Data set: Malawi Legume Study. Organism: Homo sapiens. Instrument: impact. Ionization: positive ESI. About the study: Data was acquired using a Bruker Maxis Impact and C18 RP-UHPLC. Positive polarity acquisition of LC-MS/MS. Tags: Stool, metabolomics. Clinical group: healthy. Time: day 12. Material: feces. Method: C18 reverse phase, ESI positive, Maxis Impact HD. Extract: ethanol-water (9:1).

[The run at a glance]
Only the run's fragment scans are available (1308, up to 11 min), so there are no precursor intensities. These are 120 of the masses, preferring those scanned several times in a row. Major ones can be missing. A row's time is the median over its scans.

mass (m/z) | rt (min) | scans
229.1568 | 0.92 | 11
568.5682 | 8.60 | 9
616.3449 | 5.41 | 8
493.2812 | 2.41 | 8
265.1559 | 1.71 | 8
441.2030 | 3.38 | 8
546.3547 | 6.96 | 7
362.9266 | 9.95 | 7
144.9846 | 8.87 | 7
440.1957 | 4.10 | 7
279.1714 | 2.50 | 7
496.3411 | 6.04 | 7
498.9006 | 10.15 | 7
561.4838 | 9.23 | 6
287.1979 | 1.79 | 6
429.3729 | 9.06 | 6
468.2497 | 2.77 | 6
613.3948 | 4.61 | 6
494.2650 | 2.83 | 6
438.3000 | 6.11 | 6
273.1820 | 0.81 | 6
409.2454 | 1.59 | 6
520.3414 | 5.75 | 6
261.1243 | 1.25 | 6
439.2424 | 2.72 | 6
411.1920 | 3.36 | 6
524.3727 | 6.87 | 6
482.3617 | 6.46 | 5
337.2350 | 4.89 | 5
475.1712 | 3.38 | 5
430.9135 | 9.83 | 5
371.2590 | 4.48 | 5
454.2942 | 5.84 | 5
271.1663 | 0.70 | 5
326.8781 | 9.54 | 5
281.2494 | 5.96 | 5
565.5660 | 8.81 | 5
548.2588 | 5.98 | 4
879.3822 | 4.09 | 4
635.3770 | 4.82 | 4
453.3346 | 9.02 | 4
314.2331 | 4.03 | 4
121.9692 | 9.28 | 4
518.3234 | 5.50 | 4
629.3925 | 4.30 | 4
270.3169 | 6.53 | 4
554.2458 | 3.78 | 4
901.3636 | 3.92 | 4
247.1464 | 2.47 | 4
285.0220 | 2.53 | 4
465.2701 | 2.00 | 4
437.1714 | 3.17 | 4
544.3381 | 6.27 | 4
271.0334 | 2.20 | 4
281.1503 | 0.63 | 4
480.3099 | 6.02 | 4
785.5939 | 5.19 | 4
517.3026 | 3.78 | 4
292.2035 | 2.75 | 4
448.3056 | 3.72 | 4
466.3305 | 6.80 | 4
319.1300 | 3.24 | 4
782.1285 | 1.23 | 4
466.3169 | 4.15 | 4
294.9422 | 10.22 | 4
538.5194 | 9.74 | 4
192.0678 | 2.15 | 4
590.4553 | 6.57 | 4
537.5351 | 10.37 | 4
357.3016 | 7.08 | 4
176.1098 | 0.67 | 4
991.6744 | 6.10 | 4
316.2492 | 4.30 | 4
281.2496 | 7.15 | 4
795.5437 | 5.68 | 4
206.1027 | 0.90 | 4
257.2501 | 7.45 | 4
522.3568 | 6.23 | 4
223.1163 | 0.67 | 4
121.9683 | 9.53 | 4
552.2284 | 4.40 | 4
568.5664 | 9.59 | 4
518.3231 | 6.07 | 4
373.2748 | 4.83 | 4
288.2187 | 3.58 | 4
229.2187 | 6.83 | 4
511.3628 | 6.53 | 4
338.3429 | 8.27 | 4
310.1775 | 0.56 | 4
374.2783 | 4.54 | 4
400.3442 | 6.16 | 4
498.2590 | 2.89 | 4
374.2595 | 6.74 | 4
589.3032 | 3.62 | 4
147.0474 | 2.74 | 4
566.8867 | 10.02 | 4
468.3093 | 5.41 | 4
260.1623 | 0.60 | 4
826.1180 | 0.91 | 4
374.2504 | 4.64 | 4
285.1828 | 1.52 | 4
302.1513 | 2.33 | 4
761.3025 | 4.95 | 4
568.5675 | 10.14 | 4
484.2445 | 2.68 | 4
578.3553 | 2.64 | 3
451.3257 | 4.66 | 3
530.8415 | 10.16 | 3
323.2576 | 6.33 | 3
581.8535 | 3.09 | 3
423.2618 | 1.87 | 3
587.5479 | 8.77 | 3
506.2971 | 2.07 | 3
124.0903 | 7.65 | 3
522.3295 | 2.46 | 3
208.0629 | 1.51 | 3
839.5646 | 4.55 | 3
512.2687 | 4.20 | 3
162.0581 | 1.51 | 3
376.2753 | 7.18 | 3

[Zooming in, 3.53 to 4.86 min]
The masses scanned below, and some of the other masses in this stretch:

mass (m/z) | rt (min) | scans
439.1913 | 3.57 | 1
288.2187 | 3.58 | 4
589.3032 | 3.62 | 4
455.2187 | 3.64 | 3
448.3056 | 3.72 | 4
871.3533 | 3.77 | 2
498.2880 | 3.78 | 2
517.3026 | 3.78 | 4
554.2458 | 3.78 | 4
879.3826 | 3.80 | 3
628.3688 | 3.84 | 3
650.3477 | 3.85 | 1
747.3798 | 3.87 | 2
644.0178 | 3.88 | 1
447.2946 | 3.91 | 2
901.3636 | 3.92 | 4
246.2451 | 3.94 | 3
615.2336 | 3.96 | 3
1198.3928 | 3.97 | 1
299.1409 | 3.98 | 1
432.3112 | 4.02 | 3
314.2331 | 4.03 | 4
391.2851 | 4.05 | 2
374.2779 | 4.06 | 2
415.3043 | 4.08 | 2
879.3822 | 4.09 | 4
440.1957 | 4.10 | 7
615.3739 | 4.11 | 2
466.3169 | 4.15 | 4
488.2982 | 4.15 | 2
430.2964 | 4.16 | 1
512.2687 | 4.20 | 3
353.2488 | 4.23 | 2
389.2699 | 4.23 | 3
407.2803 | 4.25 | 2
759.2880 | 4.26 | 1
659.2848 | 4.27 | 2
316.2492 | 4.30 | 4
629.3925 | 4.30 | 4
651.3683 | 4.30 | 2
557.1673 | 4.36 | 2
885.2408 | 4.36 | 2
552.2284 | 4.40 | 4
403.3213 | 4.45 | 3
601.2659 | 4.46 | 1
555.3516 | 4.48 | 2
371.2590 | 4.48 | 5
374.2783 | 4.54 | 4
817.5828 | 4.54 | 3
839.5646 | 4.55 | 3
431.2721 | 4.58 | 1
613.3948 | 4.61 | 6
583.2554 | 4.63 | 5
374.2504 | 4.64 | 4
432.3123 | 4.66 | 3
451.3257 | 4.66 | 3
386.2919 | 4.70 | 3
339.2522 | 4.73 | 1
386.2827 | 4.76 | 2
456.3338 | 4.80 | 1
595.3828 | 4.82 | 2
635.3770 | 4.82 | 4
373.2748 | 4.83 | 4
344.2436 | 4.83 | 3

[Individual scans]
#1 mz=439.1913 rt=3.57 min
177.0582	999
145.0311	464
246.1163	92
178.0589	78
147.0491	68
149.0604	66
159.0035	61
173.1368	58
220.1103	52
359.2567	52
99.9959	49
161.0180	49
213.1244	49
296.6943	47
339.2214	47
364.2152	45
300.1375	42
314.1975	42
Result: Best ion formula, uncertain: C21H31N2O6S+. Estimated probability 0.56.
Peaks: 145.0311 = C6H9O2S+; 149.0604 = C9H9O2+; 159.0035 = C4H3N2O5+; 161.0180 = C8H5N2S+; 173.1368 = C10H21S+; 177.0582 = C7H13O3S+; 213.1244 = C10H17N2O3+; 246.1163 = C11H20NO3S+; 314.1975 = C16H28NO5+

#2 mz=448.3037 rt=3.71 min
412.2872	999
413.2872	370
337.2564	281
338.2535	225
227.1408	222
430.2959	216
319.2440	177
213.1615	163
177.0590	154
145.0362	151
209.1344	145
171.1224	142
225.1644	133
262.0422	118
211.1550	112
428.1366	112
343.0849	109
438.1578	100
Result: Best ion formula, uncertain: C26H42NO5+.

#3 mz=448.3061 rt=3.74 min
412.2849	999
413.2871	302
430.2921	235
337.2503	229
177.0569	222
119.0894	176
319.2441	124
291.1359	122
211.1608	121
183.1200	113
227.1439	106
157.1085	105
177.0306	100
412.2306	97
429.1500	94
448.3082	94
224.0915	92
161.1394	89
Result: The ion is C26H42NO5+. Estimated probability 1.00. Likely class: Steroids and steroid derivatives.
Peaks: 224.0915 = C11H14NO4+; 227.1439 = C16H19O+; 319.2441 = C24H31+; 337.2503 = C24H33O+; 412.2849 = C26H38NO3+ (2 H2O lost); 430.2921 = C26H40NO4+ (H2O lost); 448.3082 = C26H42NO5+ (precursor)
Structure candidates for C26H43NO6 [M+H-H2O]+, most likely first: CC(CCC(=O)NCC(=O)O)C1CCC2C3CC(O)C4CC(O)CCC4(C)C3CC(O)C12C: 21%; other: 79%

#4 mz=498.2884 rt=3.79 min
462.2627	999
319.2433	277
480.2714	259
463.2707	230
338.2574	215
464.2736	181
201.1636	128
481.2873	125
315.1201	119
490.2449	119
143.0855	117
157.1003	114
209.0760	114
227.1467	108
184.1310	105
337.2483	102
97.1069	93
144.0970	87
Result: The ion is C26H44NO6S+.

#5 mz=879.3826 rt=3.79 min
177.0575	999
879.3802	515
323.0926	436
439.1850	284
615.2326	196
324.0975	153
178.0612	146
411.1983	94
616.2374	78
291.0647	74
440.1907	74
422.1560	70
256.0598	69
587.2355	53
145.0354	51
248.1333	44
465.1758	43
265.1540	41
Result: Ion C48H55N4O12+, likely [M+H]+ of C48H54N4O12; structure open. Estimated probability 0.71.
Peaks: 256.0598 = C14H10NO4+; 265.1540 = C14H21N2O3+; 879.3802 = C48H55N4O12+ (precursor)

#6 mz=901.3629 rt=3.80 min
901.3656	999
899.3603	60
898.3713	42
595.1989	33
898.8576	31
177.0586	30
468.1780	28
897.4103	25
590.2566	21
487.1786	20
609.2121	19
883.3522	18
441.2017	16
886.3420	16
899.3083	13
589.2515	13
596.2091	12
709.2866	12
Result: Best ion formula, uncertain: C48H54N4NaO12+. This ion alone may not settle the call. Estimated probability 0.72.
Peaks: 883.3522 = C48H52N4NaO11+ (H2O lost); 901.3656 = C48H54N4NaO12+ (precursor)

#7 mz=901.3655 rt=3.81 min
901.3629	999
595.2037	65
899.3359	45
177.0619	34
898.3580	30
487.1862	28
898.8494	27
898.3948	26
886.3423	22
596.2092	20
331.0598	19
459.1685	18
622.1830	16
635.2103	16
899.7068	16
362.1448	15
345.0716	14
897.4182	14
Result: Best ion formula, uncertain: C48H54N4NaO12+. This ion alone may not settle the call. Estimated probability 0.72.
Peaks: 177.0619 = C4H9N4O4+; 901.3629 = C48H54N4NaO12+ (precursor)

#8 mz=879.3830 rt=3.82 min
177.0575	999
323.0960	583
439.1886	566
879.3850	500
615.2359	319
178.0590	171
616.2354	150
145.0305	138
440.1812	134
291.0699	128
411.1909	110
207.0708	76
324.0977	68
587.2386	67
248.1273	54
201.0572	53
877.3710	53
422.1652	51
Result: Ion C48H55N4O12+, likely [M+H]+ of C48H54N4O12; structure open. Estimated probability 0.70.
Peaks: 207.0708 = C5H11N4O5+; 248.1273 = C14H18NO3+; 440.1812 = C23H26N3O6+; 879.3850 = C48H55N4O12+ (precursor)

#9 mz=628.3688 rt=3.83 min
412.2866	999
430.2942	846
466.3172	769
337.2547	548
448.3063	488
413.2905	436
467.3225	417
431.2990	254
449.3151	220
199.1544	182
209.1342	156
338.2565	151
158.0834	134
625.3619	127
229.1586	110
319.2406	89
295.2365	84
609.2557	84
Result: Ion C32H54NO11+, likely [M+H]+ of C32H53NO11; structure open. Estimated probability 0.95. Likely class: Steroids and steroid derivatives.
Peaks: 209.1342 = C16H17+; 229.1586 = C16H21O+; 319.2406 = C24H31+; 337.2547 = C24H33O+; 430.2942 = C26H40NO4+; 448.3063 = C26H42NO5+; 466.3172 = C26H44NO6+; 467.3225 = C23H47O9+
Structure candidates for C32H53NO11 [M+H]+, most likely first: CC(CCC(=O)NCC(=O)O)C1CCC2C3C(O)CC4CC(OC5OC(CO)C(O)C(O)C5O)CCC4(C)C3CC(O)C12C (in silico): 8%; CC(CCC(=O)NCC(=O)O)C1CCC2C3C(O)CC4CC(O)CCC4(C)C3CC(OC3OC(CO)C(O)C(O)C3O)C12C (in silico): 5%; CC(CCC(=O)NCC(=O)O)C1CCC2C3C(OC4OC(CO)C(O)C(O)C4O)CC4CC(O)CCC4(C)C3CC(O)C12C (in silico): 3%; other: 84%

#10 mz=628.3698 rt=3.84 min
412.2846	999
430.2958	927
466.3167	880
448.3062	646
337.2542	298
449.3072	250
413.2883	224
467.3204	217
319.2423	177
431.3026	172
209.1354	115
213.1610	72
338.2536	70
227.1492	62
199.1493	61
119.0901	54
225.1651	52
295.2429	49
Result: Ion C32H54NO11+, likely [M+H]+ of C32H53NO11; structure open. This scan alone may not settle the call. Estimated probability 0.71.
Peaks: 199.1493 = C15H19+; 225.1651 = C17H21+; 295.2429 = C22H31+; 319.2423 = C24H31+; 337.2542 = C24H33O+; 338.2536 = C16H36NO6+; 430.2958 = C26H40NO4+; 431.3026 = C23H43O7+; 448.3062 = C26H42NO5+; 466.3167 = C26H44NO6+

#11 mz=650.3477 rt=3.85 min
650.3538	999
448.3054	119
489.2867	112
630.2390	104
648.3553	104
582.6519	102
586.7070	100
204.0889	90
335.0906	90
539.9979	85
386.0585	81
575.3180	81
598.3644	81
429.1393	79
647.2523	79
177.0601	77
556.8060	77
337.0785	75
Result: Comes out with scan 9, and the two masses fit one molecule, C32H53NO11, as [M+H]+ there and [M+Na]+ here. That would make the ion C32H53NNaO11+.

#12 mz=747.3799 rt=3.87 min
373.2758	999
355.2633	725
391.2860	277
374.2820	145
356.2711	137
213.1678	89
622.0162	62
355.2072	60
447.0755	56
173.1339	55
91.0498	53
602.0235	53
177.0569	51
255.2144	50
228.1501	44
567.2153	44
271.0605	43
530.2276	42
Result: Ion C36H59O16+, likely [M+H]+ of C36H58O16; structure open. Estimated probability 0.92. Likely class: Steroids and steroid derivatives.
Peaks: 173.1339 = C13H17+; 271.0605 = C15H11O5+; 355.2072 = C26H27O+; 355.2633 = C24H35O2+; 373.2758 = C24H37O3+; 391.2860 = C24H39O4+; 447.0755 = C17H19O14+
Structure candidates for C36H58O16 [M+H]+, most likely first: CC(CCC(=O)O)C1CCC2C3C(O)CC4CC(OC5OC(C(=O)O)C(OC6OC(CO)C(O)C(O)C6O)C(O)C5O)CCC4(C)C3CC(O)C12C (in silico): 9%; CC(CCC(=O)O)C1CCC2C3C(O)CC4CC(OC5OC(C(=O)O)C(O)C(OC6OC(CO)C(O)C(O)C6O)C5O)CCC4(C)C3CC(O)C12C (in silico): 7%; other: 84%

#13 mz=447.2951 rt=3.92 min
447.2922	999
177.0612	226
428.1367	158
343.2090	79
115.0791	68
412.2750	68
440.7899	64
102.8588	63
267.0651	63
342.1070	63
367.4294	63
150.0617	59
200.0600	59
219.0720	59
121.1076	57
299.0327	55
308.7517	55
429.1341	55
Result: Best ion formula, uncertain: C21H44NaO8+. This ion alone may not settle the call.

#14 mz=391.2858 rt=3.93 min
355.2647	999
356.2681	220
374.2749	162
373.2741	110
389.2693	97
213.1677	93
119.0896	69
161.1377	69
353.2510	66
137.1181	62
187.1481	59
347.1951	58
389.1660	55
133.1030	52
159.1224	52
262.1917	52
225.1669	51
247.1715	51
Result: Ion C24H39O4+, likely [M+H]+ of C24H38O4; structure open. Estimated probability 0.84. Likely class: Steroids and steroid derivatives.
Peaks: 187.1481 = C14H19+; 355.2647 = C24H35O2+ (2 H2O lost); 373.2741 = C24H37O3+ (H2O lost)

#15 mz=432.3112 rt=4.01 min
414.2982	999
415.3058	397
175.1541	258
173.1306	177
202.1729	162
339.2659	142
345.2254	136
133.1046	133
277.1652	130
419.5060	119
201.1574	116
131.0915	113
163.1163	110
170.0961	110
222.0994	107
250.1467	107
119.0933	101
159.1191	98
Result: Best ion formula, uncertain: C26H42NO4+. Estimated probability 0.88.
Peaks: 170.0961 = C12H12N+; 339.2659 = C24H35O+ (C2H7NO3 lost); 414.2982 = C26H40NO3+ (H2O lost)

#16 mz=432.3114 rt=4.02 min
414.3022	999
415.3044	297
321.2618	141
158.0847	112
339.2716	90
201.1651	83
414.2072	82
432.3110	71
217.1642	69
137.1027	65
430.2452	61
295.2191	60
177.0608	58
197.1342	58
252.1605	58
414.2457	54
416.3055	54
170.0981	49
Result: The ion is C26H42NO4+. Estimated probability 1.00.
Peaks: 201.1651 = C15H21+; 252.1605 = C14H22NO3+; 414.3022 = C26H40NO3+ (H2O lost); 432.3110 = C26H42NO4+ (precursor)

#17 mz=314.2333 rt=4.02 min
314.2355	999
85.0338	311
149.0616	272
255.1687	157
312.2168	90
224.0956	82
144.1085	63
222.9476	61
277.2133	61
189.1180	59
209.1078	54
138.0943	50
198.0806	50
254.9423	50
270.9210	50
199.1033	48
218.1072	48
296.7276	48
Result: The ion is C17H32NO4+. This scan alone may not settle the call.

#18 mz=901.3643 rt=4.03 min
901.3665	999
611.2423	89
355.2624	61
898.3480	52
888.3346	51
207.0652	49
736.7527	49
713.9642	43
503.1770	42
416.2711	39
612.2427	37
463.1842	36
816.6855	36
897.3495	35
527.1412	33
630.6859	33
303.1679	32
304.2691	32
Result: Ion C48H54N4NaO12+, likely [M+Na]+ of C48H54N4O12; structure open. This ion alone may not settle the call. Estimated probability 0.79.

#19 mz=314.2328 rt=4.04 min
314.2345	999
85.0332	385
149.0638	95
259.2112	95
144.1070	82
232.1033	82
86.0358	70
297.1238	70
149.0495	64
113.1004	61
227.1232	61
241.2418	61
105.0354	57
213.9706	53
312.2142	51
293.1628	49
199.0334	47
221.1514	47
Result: Best ion formula, uncertain: C17H32NO4+.

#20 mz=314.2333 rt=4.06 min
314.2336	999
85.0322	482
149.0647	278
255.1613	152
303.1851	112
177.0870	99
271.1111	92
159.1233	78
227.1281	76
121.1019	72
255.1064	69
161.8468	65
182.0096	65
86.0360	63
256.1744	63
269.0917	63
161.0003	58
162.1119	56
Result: Best ion formula, uncertain: C17H32NO4+.

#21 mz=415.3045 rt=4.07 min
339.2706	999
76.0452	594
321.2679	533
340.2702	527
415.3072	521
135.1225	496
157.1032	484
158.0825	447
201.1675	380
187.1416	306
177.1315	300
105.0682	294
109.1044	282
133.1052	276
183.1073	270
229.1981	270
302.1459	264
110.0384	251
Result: Precursor loses C2H5NO2 to 340.2702. No formula scored well. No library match.

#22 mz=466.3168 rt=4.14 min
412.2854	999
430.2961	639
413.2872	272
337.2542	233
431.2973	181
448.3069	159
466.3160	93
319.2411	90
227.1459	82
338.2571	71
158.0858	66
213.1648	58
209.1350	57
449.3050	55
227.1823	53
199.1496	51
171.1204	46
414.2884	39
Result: [M+H]+, C26H43NO6, CC(CCC(=O)NCC(=O)O)C1CCC2C3C(O)CC4CC(O)CCC4(C)C3CC(O)C12C, glycocholic acid [level 2]. Class: Lipids and lipid-like molecules / Steroids and steroid derivatives.
Peaks: 199.1496 = C15H19+; 213.1648 = C16H21+; 319.2411 = C24H31+; 337.2542 = C24H33O+; 412.2854 = C26H38NO3+ (3 H2O lost); 430.2961 = C26H40NO4+ (2 H2O lost); 448.3069 = C26H42NO5+ (H2O lost); 466.3160 = C26H44NO6+ (precursor)

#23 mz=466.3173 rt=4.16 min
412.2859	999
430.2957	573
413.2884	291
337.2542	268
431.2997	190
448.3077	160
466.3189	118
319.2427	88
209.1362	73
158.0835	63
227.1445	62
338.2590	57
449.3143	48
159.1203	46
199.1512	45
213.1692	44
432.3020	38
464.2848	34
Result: Neutral formula C26H43NO6 ([M+H]+); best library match glycocholic acid, SMILES CC(CCC(=O)NCC(=O)O)C1CCC2C3C(O)CC4CC(O)CCC4(C)C3CC(O)C12C.
Peaks: 227.1445 = C16H19O+; 319.2427 = C24H31+; 337.2542 = C24H33O+; 412.2859 = C26H38NO3+ (3 H2O lost); 430.2957 = C26H40NO4+ (2 H2O lost); 448.3077 = C26H42NO5+ (H2O lost); 466.3189 = C26H44NO6+ (precursor)

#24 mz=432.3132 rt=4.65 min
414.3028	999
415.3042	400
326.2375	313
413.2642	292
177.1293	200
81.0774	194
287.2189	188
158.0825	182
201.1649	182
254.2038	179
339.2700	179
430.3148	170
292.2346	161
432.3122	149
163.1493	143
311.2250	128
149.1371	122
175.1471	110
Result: Best ion formula, uncertain: C26H42NO4+.

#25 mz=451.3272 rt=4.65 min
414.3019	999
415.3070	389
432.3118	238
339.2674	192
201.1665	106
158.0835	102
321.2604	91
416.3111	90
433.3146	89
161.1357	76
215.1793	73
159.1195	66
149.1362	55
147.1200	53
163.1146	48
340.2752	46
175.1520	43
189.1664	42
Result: Tentatively Glycoursodeoxycholic acid, CC(CCC(=O)NCC(=O)O)C1CCC2C3C(O)CC4CC(O)CCC4(C)C3CCC12C or a related isomer (C26H43NO5, [M+H]+). What was isolated is the M+1 isotope of that ion. Estimated probability 0.52.

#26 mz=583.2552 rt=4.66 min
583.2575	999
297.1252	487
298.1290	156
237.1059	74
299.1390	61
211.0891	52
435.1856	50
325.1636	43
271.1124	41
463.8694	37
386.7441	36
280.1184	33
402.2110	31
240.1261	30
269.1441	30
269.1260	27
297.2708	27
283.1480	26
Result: Ion C33H35N4O6+, likely [M+H]+ of C33H34N4O6; structure open. Estimated probability 0.86.
Peaks: 269.1441 = C8H21N4O6+; 271.1124 = C20H15O+; 280.1184 = C14H18NO5+; 283.1480 = C22H19+; 299.1390 = C17H19N2O3+; 435.1856 = C32H23N2+; 583.2575 = C33H35N4O6+ (precursor)

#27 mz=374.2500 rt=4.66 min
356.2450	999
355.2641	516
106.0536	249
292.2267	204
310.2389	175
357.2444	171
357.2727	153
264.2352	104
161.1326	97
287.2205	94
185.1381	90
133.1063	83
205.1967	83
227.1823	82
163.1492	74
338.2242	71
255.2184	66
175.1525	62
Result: Low-mass fragments fit 163.1492 C12H19+, 161.1326 C12H17+. No formula scored well. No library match.

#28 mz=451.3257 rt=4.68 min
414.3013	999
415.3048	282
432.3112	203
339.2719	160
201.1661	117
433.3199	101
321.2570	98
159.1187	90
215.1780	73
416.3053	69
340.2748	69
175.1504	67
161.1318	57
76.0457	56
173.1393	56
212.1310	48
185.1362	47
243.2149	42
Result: [M+H]+ of C26H43NO5; probably Glycoursodeoxycholic acid, CC(CCC(=O)NCC(=O)O)C1CCC2C3C(O)CC4CC(O)CCC4(C)C3CCC12C or a near isomer. What was isolated is the M+1 isotope of that ion. Estimated probability 0.76.

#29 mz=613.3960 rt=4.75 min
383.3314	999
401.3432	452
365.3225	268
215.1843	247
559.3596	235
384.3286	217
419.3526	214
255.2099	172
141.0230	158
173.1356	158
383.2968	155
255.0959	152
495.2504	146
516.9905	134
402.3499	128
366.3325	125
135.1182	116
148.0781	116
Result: Ion C33H57O10+, likely [M+H]+ of C33H56O10; structure open.

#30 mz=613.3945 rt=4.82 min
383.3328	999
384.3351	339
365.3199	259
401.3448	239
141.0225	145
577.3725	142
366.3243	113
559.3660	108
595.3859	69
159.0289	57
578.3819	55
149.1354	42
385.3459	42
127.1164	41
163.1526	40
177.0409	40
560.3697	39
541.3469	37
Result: Tentatively cholestane-3,7,12,25-tetrol-3-glucuronide, CC(CCCC(C)(C)O)C1CCC2C3C(O)CC4CC(OC5OC(C(=O)O)C(O)C(O)C5O)CCC4(C)C3CC(O)C12C or a related isomer (C33H56O10, [M+H]+). Estimated probability 0.51. Likely class: Steroids and steroid derivatives.
Peaks: 159.0289 = C6H7O5+; 383.3328 = C27H43O+; 385.3459 = C27H45O+; 401.3448 = C27H45O2+; 559.3660 = C33H51O7+ (3 H2O lost); 577.3725 = C33H53O8+ (2 H2O lost); 595.3859 = C33H55O9+ (H2O lost)
Structure candidates for C33H56O10 [M+H]+, most likely first: cholestane-3,7,12,25-tetrol-3-glucuronide, CC(CCCC(C)(C)O)C1CCC2C3C(O)CC4CC(OC5OC(C(=O)O)C(O)C(O)C5O)CCC4(C)C3CC(O)C12C: 20%; other: 80%

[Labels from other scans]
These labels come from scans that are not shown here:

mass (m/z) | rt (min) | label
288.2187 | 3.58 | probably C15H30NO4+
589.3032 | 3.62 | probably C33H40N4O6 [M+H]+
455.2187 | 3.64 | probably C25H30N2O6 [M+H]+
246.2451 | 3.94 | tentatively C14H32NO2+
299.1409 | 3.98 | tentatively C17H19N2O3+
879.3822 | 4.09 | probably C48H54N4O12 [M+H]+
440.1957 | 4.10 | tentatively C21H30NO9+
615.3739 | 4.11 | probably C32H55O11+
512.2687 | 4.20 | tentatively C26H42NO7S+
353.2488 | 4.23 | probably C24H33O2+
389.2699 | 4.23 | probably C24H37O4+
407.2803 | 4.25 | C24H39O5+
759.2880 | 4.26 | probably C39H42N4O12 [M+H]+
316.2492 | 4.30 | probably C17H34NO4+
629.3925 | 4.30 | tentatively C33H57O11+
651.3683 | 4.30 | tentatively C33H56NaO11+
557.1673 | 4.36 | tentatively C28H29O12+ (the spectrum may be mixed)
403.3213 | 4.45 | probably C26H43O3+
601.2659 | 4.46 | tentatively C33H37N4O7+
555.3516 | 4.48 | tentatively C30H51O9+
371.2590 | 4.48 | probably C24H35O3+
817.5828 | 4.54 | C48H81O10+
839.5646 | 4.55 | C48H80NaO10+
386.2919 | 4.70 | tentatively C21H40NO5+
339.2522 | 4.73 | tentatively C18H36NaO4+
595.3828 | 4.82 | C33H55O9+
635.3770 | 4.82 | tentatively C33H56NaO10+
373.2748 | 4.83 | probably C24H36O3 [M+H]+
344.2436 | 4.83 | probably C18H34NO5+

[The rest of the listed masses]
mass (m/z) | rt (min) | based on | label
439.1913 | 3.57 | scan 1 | tentatively C21H31N2O6S+
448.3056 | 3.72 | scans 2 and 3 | tentatively C26H42NO5+
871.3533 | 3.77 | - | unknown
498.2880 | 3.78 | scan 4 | probably C26H44NO6S+
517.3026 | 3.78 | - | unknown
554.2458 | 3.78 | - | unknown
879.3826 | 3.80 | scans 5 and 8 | probably C48H54N4O12 [M+H]+
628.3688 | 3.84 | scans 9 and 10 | probably C32H53NO11 [M+H]+
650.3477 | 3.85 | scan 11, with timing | probably [M+Na]+ of the molecule that gives 628.3688 (C32H53NO11)
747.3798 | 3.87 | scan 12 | probably C36H58O16 [M+H]+
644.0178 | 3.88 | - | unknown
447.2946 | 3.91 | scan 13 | tentatively C21H44NaO8+
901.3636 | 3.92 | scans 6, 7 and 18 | probably C48H54N4O12 [M+Na]+
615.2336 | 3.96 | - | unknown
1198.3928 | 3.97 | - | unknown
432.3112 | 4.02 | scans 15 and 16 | tentatively C26H42NO4+
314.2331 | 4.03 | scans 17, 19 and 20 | probably C17H32NO4+
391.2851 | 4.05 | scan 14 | probably C24H38O4 [M+H]+
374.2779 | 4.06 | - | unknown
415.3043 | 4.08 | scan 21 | unknown
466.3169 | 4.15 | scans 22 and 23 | putatively glycocholic acid, C26H43NO6 [M+H]+
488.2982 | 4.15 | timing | probably [M+Na]+ of the molecule that gives 466.3169 (putatively glycocholic acid)
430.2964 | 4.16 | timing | probably [M+H-2H2O]+ of the molecule that gives 466.3169 (putatively glycocholic acid)
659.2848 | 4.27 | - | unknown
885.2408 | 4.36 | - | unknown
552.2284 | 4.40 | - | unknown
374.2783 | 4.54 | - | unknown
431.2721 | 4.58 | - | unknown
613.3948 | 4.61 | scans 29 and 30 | tentatively cholestane-3,7,12,25-tetrol-3-glucuronide or an isomer, C33H56O10 [M+H]+
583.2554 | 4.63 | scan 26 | probably C33H34N4O6 [M+H]+
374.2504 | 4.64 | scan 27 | unknown
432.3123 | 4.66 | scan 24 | tentatively C26H42NO4+
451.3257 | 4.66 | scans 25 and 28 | perhaps an isotope peak of C26H44NO5+
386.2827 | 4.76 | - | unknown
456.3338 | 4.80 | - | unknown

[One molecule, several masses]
- At 3.84 min, 2 masses probably come from one molecule, C32H53NO11: 628.3688 [M+H]+ and 650.3477 [M+Na]+.
- At 4.15 min, 3 masses probably come from one molecule, putatively glycocholic acid (C26H43NO6): 466.3169 [M+H]+, 488.2982 [M+Na]+ and 430.2964 [M+H-2H2O]+.